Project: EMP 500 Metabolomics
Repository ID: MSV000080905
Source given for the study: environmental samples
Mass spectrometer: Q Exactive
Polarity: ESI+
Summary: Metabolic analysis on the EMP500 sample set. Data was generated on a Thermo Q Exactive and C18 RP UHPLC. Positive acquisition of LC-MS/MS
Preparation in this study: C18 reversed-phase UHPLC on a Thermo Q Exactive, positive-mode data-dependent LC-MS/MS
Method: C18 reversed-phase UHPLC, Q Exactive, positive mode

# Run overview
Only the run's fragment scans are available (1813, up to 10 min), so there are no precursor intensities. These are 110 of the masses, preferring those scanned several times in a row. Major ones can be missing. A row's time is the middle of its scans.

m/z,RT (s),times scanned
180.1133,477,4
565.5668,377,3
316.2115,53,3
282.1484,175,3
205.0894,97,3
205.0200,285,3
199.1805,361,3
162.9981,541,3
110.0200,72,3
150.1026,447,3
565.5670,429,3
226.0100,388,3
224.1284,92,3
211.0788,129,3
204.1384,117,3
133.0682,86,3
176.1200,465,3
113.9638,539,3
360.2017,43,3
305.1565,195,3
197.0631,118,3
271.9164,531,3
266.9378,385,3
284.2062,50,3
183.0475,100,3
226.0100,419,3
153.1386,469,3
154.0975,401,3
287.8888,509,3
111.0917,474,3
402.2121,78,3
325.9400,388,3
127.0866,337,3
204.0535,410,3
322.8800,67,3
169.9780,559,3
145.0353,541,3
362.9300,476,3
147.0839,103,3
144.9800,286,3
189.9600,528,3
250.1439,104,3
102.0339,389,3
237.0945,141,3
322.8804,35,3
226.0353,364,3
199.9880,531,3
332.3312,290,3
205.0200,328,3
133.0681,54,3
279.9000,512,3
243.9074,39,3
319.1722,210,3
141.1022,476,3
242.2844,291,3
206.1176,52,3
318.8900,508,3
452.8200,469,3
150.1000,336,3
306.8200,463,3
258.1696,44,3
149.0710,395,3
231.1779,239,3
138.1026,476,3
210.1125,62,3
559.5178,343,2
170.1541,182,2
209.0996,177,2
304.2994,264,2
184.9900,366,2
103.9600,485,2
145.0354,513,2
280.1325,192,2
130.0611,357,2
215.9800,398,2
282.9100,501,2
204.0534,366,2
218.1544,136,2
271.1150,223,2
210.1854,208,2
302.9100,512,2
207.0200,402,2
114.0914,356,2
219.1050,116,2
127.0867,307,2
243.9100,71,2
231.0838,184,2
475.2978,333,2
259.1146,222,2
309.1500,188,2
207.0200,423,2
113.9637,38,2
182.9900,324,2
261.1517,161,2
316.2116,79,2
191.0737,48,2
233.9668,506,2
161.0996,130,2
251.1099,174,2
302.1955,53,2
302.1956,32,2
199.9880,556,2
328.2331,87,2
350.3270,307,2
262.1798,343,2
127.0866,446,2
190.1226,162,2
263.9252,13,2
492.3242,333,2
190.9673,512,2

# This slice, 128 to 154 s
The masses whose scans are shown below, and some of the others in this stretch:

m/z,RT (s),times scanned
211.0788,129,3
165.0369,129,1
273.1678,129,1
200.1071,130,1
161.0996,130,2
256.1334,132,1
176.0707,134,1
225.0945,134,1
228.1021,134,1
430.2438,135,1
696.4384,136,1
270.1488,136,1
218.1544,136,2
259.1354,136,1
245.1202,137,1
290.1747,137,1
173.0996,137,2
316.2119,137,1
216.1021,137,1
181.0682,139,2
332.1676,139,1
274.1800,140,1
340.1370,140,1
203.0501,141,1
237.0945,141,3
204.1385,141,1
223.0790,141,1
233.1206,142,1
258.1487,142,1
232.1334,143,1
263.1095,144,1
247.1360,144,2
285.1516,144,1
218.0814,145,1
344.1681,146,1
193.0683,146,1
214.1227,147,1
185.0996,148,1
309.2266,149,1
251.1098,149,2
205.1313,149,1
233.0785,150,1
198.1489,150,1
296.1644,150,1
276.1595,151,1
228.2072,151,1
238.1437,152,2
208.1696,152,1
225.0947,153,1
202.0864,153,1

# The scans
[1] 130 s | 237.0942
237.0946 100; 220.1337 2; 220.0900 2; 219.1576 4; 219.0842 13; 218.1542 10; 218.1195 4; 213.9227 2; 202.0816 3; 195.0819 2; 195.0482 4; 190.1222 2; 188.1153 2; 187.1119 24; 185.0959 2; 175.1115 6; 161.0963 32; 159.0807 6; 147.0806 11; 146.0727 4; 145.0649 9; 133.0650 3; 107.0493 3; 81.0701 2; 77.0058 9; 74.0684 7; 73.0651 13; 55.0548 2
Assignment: Precursor loses H2O to 219.0842, C3H6 to 195.0482. Ranked ion formulas (unconfirmed): C13H17O2S+ 0.87. Assuming C13H17O2S+: assigned ions: 219.0842 C13H15OS+, 195.0482 C10H11O2S+, 187.1119 C13H15O+, 185.0959 C13H13O+, 175.1115 C12H15O+, 161.0963 C11H13O+, 159.0807 C11H11O+, 147.0806 C10H11O+, 145.0649 C10H9O+, 133.0650 C9H9O+, 107.0493 C7H7O+, 81.0701 C6H9+, 77.0058 C2H5OS+, 73.0651 C4H9O+, 55.0548 C4H7+. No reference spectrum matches.

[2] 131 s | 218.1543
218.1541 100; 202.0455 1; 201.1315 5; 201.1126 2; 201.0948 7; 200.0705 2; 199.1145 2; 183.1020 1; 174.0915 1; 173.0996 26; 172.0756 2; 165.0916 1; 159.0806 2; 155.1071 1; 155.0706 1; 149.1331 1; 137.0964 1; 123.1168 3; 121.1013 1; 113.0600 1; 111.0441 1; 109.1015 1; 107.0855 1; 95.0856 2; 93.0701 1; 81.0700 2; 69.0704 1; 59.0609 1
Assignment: Tentative composition C14H20NO+.

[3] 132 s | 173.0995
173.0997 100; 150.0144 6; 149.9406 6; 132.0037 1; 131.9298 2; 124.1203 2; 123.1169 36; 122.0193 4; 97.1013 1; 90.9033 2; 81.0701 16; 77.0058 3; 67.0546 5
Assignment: Likely formula C9H16OS ([M+H]+, ion C9H17OS+). Estimated probability 0.89.
Peak formulas, by exact mass:
- 67.0546 C5H7+
- 77.0058 C2H5OS+
- 81.0701 C6H9+
- 123.1169 C9H15+
- 173.0997 C9H17OS+ precursor

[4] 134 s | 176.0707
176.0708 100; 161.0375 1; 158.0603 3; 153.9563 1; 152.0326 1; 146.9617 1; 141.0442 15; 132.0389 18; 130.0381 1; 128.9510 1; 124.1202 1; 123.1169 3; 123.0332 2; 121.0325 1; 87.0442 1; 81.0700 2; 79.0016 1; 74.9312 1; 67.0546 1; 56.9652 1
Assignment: Likely formula C10H9NO2 ([M+H]+, ion C10H10NO2+).

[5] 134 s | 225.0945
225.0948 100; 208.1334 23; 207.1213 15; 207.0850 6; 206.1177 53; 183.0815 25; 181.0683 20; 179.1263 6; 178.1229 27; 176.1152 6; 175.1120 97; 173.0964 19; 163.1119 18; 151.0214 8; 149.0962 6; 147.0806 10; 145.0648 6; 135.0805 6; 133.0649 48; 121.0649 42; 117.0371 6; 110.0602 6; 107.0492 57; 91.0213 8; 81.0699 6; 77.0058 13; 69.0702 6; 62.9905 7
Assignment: Tentative composition C12H17O2S+. Estimated probability 0.69.
Peak formulas, by exact mass:
- 62.9905 CH3OS+
- 69.0702 C5H9+
- 77.0058 C2H5OS+
- 81.0699 C6H9+
- 91.0213 C3H7OS+
- 107.0492 C7H7O+
- 117.0371 C5H9OS+
- 121.0649 C8H9O+
- 133.0649 C9H9O+
- 135.0805 C9H11O+
- 145.0648 C10H9O+
- 147.0806 C10H11O+
- 149.0962 C10H13O+
- 151.0214 C8H7OS+
- 163.1119 C11H15O+
- 173.0964 C12H13O+
- 175.1120 C12H15O+
- 181.0683 C10H13OS+
- 207.0850 C12H15OS+
- 225.0948 C12H17O2S+ precursor

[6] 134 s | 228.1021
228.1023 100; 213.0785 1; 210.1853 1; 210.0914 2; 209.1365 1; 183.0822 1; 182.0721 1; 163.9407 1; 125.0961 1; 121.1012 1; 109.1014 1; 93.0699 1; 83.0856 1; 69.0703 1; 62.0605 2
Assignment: Likely formula C14H13NO2 ([M+H]+, ion C14H14NO2+).

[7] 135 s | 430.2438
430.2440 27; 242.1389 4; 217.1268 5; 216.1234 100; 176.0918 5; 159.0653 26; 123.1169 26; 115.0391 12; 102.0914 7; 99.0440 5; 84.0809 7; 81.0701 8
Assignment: Likely COC(=O)CCC(=O)OCCN1C(C)(C)CC(OC(=O)CCC(=O)OC)CC1(C)C (C21H35NO8, [M+H]+). Estimated probability 0.78. Class: Carboxylic acids and derivatives.
Possible structures for C21H35NO8 [M+H]+ (probability):
- COC(=O)CCC(=O)OCCN1C(C)(C)CC(OC(=O)CCC(=O)OC)CC1(C)C (0.78)
- not listed (0.22)
Peak formulas, by exact mass:
- 81.0701 C6H9+
- 84.0809 C5H10N+ tetrahydropyridinium (piperidine type)
- 99.0440 C5H7O2+
- 102.0914 C5H12NO+
- 115.0391 C5H7O3+ from *C(=O)CCC(=O)OC
- 123.1169 C9H15+
- 159.0653 C7H11O4+ from *CCOC(=O)CCC(=O)OC
- 176.0918 C7H14NO4+
- 216.1234 C10H18NO4+
- 430.2440 C21H36NO8+ precursor

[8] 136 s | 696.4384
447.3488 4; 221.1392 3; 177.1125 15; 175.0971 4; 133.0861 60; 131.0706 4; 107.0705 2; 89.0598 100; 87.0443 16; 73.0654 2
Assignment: Likely HO-PEG15-OH, OCCOCCOCCOCCOCCOCCOCCOCCOCCOCCOCCOCCOCCOCCOCCO (C30H62O16, [M+NH4]+). Estimated probability 0.89. Class: Organooxygen compounds.
Possible structures for C30H62O16 [M+NH4]+ (probability):
- HO-PEG15-OH, OCCOCCOCCOCCOCCOCCOCCOCCOCCOCCOCCOCCOCCOCCOCCO (0.89)
- not listed (0.11)
Peak formulas, by exact mass:
- 87.0443 C4H7O2+
- 89.0598 C4H9O2+ from *CCOCCO
- 131.0706 C6H11O3+
- 133.0861 C6H13O3+ from *CCOCCOCCO
- 177.1125 C8H17O4+ from *CCOCCOCCOCCO

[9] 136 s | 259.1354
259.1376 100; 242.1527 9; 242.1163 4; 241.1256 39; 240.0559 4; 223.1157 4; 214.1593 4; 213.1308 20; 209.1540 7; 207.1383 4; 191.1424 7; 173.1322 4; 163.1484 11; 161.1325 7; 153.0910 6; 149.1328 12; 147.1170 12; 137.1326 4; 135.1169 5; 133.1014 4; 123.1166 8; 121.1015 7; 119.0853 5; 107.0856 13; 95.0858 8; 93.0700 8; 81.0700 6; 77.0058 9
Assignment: Precursor loses H2O to 241.1256, CH2O2 to 213.1308. Ranked ion formulas (unconfirmed): C13H23O3S+ 0.75. Assuming C13H23O3S+: assigned ions: 241.1256 C13H21O2S+, 223.1157 C13H19OS+, 213.1308 C12H21OS+, 209.1540 C13H21O2+, 207.1383 C13H19O2+, 191.1424 C13H19O+, 173.1322 C13H17+, 163.1484 C12H19+, 161.1325 C12H17+, 153.0910 C9H13O2+, 149.1328 C11H17+, 147.1170 C11H15+, 137.1326 C10H17+, 135.1169 C10H15+, 133.1014 C10H13+, 123.1166 C9H15+, 121.1015 C9H13+, 119.0853 C9H11+, 107.0856 C8H11+, 95.0858 C7H11+, 93.0700 C7H9+, 81.0700 C6H9+, 77.0058 C2H5OS+. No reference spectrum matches.

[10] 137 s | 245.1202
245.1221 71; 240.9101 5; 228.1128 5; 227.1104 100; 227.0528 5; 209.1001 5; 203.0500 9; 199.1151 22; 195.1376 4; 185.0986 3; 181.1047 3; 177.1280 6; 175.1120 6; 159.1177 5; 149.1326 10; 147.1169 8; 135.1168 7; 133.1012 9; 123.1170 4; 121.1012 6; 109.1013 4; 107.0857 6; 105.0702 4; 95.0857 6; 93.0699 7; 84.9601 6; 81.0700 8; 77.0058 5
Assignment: Tentative composition C12H21O3S+. Estimated probability 0.51.
Peak formulas, by exact mass:
- 77.0058 C2H5OS+
- 81.0700 C6H9+
- 93.0699 C7H9+
- 95.0857 C7H11+
- 105.0702 C8H9+
- 107.0857 C8H11+
- 121.1012 C9H13+
- 123.1170 C9H15+
- 133.1012 C10H13+
- 135.1168 C10H15+
- 147.1169 C11H15+
- 149.1326 C11H17+
- 159.1177 C12H15+
- 175.1120 C12H15O+
- 177.1280 C12H17O+
- 199.1151 C11H19OS+
- 209.1001 C12H17OS+
- 227.1104 C12H19O2S+
- 245.1221 C12H21O3S+ precursor

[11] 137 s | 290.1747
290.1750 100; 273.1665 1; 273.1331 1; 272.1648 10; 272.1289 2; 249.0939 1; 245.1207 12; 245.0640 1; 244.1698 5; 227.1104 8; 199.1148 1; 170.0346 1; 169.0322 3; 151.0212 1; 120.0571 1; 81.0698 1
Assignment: Tentative composition C17H24NO3+.

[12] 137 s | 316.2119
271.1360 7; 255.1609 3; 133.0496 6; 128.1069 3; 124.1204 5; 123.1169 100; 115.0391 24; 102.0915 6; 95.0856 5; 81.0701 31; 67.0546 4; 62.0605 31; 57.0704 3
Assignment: Likely formula C16H29NO5 ([M+H]+, ion C16H30NO5+). Estimated probability 0.89. Class: Fatty Acyls.
Possible structures for C16H29NO5 [M+H]+ (probability):
- COC(=O)CCC(=O)OC1CC(C)(C)N(CCO)C(C)(C)C1 (in silico) (0.16)
- COC(=O)CCC(=O)OCCN1C(C)(C)CC(O)CC1(C)C (0.06)
- not listed (0.78)
Peak formulas, by exact mass:
- 62.0605 C2H8NO+
- 67.0546 C5H7+
- 81.0701 C6H9+
- 95.0856 C7H11+
- 102.0915 C5H12NO+
- 115.0391 C5H7O3+
- 123.1169 C9H15+
- 133.0496 C5H9O4+

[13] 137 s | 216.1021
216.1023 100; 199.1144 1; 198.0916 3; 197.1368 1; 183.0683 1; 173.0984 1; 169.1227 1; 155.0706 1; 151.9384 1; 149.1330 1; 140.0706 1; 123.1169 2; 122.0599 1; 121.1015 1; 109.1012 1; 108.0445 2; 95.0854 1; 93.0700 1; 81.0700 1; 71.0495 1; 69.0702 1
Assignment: The ion is C13H14NO2+. Estimated probability 0.94.
Peak formulas, by exact mass:
- 69.0702 C5H9+
- 71.0495 C4H7O+
- 81.0700 C6H9+
- 93.0700 C7H9+
- 95.0854 C7H11+
- 108.0445 C6H6NO+
- 122.0599 C7H8NO+
- 140.0706 C7H10NO2+
- 183.0683 C12H9NO+•
- 198.0916 C13H12NO+
- 216.1023 C13H14NO2+ precursor

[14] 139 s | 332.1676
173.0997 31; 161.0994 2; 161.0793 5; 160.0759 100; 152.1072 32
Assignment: Low-mass fragments fit 152.1072 C9H14NO+. Ranked ion formulas (unconfirmed): C19H26NO2S+ 0.23. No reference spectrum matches.

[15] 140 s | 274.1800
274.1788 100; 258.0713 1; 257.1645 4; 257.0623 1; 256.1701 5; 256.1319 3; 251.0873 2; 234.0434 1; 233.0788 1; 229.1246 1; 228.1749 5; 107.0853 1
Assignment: Likely formula C17H23NO2 ([M+H]+, ion C17H24NO2+).

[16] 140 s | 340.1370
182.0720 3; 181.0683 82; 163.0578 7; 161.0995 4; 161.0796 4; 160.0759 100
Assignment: Tentative composition C14H23NNaO7+. This ion alone may not settle the call. Estimated probability 0.68.
Peak formulas, by exact mass:
- 160.0759 C10H10NO+

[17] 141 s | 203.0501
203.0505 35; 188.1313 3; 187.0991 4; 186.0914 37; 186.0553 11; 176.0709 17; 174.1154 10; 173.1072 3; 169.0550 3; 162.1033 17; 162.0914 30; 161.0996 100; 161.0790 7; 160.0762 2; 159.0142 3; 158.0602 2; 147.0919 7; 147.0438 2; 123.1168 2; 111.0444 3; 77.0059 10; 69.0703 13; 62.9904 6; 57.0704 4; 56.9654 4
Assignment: The ion is C10H12NaOS+. This ion alone may not settle the call.

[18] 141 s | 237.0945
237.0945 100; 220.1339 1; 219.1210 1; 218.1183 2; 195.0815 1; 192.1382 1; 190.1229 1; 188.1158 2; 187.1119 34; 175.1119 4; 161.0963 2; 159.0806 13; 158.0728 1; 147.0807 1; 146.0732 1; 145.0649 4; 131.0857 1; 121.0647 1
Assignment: Tentative composition C13H17O2S+. Estimated probability 0.62.
Peak formulas, by exact mass:
- 145.0649 C10H9O+
- 147.0807 C10H11O+
- 159.0806 C11H11O+
- 161.0963 C11H13O+
- 175.1119 C12H15O+
- 187.1119 C13H15O+
- 237.0945 C13H17O2S+ precursor

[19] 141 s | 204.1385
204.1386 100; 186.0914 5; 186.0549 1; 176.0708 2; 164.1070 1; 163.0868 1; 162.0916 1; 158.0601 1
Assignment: The ion is C13H18NO+. This ion alone may not settle the call.

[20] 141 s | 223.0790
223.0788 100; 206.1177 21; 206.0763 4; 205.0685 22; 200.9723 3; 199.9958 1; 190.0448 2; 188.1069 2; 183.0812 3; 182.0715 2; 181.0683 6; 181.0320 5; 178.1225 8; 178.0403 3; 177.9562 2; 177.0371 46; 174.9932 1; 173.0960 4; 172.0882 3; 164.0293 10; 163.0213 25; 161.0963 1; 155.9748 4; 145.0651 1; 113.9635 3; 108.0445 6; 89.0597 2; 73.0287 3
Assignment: Likely formula C12H14O2S ([M+H]+, ion C12H15O2S+). Estimated probability 0.84.
Peak formulas, by exact mass:
- 73.0287 C3H5O2+
- 163.0213 C9H7OS+
- 164.0293 C9H8OS+•
- 173.0960 C12H13O+
- 177.0371 C10H9OS+
- 181.0320 C9H9O2S+
- 181.0683 C10H13OS+
- 205.0685 C12H13OS+
- 223.0788 C12H15O2S+ precursor

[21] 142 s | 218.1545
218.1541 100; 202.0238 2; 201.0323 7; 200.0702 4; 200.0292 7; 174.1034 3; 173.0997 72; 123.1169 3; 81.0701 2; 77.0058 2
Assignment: Tentative composition C14H20NO+.

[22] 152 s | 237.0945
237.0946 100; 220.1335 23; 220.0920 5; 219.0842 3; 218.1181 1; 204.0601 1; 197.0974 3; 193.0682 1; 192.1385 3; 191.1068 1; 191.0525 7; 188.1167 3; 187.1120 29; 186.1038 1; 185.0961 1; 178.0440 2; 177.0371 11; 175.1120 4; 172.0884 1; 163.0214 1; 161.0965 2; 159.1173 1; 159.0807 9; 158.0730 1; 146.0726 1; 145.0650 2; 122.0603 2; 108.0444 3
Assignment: Tentative composition C13H17O2S+. Estimated probability 0.62.
Peak formulas, by exact mass:
- 145.0650 C10H9O+
- 159.0807 C11H11O+
- 161.0965 C11H13O+
- 163.0214 C9H7OS+
- 175.1120 C12H15O+
- 177.0371 C10H9OS+
- 187.1120 C13H15O+
- 191.0525 C11H11OS+
- 219.0842 C13H15OS+
- 220.0920 C13H16OS+•
- 237.0946 C13H17O2S+ precursor

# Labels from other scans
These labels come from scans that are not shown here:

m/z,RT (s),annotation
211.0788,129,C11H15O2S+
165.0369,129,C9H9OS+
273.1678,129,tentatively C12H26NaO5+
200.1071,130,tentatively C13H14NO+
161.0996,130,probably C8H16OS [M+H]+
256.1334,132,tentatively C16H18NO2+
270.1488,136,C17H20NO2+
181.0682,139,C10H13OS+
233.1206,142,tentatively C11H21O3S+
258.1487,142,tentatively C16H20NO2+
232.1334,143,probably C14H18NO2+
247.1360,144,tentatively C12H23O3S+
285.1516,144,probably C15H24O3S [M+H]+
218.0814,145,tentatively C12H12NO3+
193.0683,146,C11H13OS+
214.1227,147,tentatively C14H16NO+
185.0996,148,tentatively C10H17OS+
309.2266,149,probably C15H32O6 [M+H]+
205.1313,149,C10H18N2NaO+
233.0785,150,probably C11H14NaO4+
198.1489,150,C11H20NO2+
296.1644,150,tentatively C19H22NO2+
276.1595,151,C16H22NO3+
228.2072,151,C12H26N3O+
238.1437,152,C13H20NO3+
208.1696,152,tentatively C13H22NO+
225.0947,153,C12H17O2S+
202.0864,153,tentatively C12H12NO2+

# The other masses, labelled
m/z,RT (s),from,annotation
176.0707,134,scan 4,probably C10H9NO2 [M+H]+
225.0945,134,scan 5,tentatively C12H17O2S+
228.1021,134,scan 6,probably C14H13NO2 [M+H]+
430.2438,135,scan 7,"likely COC(=O)CCC(=O)OCCN1C(C)(C)CC(OC(=O)CCC(=O)OC)CC1(C)C, C21H35NO8 [M+H]+, usually a lab contaminant"
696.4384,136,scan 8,"likely HO-PEG15-OH, C30H62O16 [M+NH4]+, usually a lab contaminant"
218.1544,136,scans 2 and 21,tentatively C14H20NO+
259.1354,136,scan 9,unlabelled
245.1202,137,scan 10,tentatively C12H21O3S+
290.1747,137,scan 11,tentatively C17H24NO3+
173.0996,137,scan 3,probably C9H16OS [M+H]+
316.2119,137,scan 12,probably C16H29NO5 [M+H]+
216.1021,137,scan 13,C13H14NO2+
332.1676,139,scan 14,unlabelled
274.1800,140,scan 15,probably C17H23NO2 [M+H]+
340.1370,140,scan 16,tentatively C14H23NNaO7+
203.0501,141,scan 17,probably C10H12NaOS+
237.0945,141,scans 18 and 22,tentatively C13H17O2S+
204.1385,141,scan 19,probably C13H18NO+
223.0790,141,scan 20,probably C12H14O2S [M+H]+
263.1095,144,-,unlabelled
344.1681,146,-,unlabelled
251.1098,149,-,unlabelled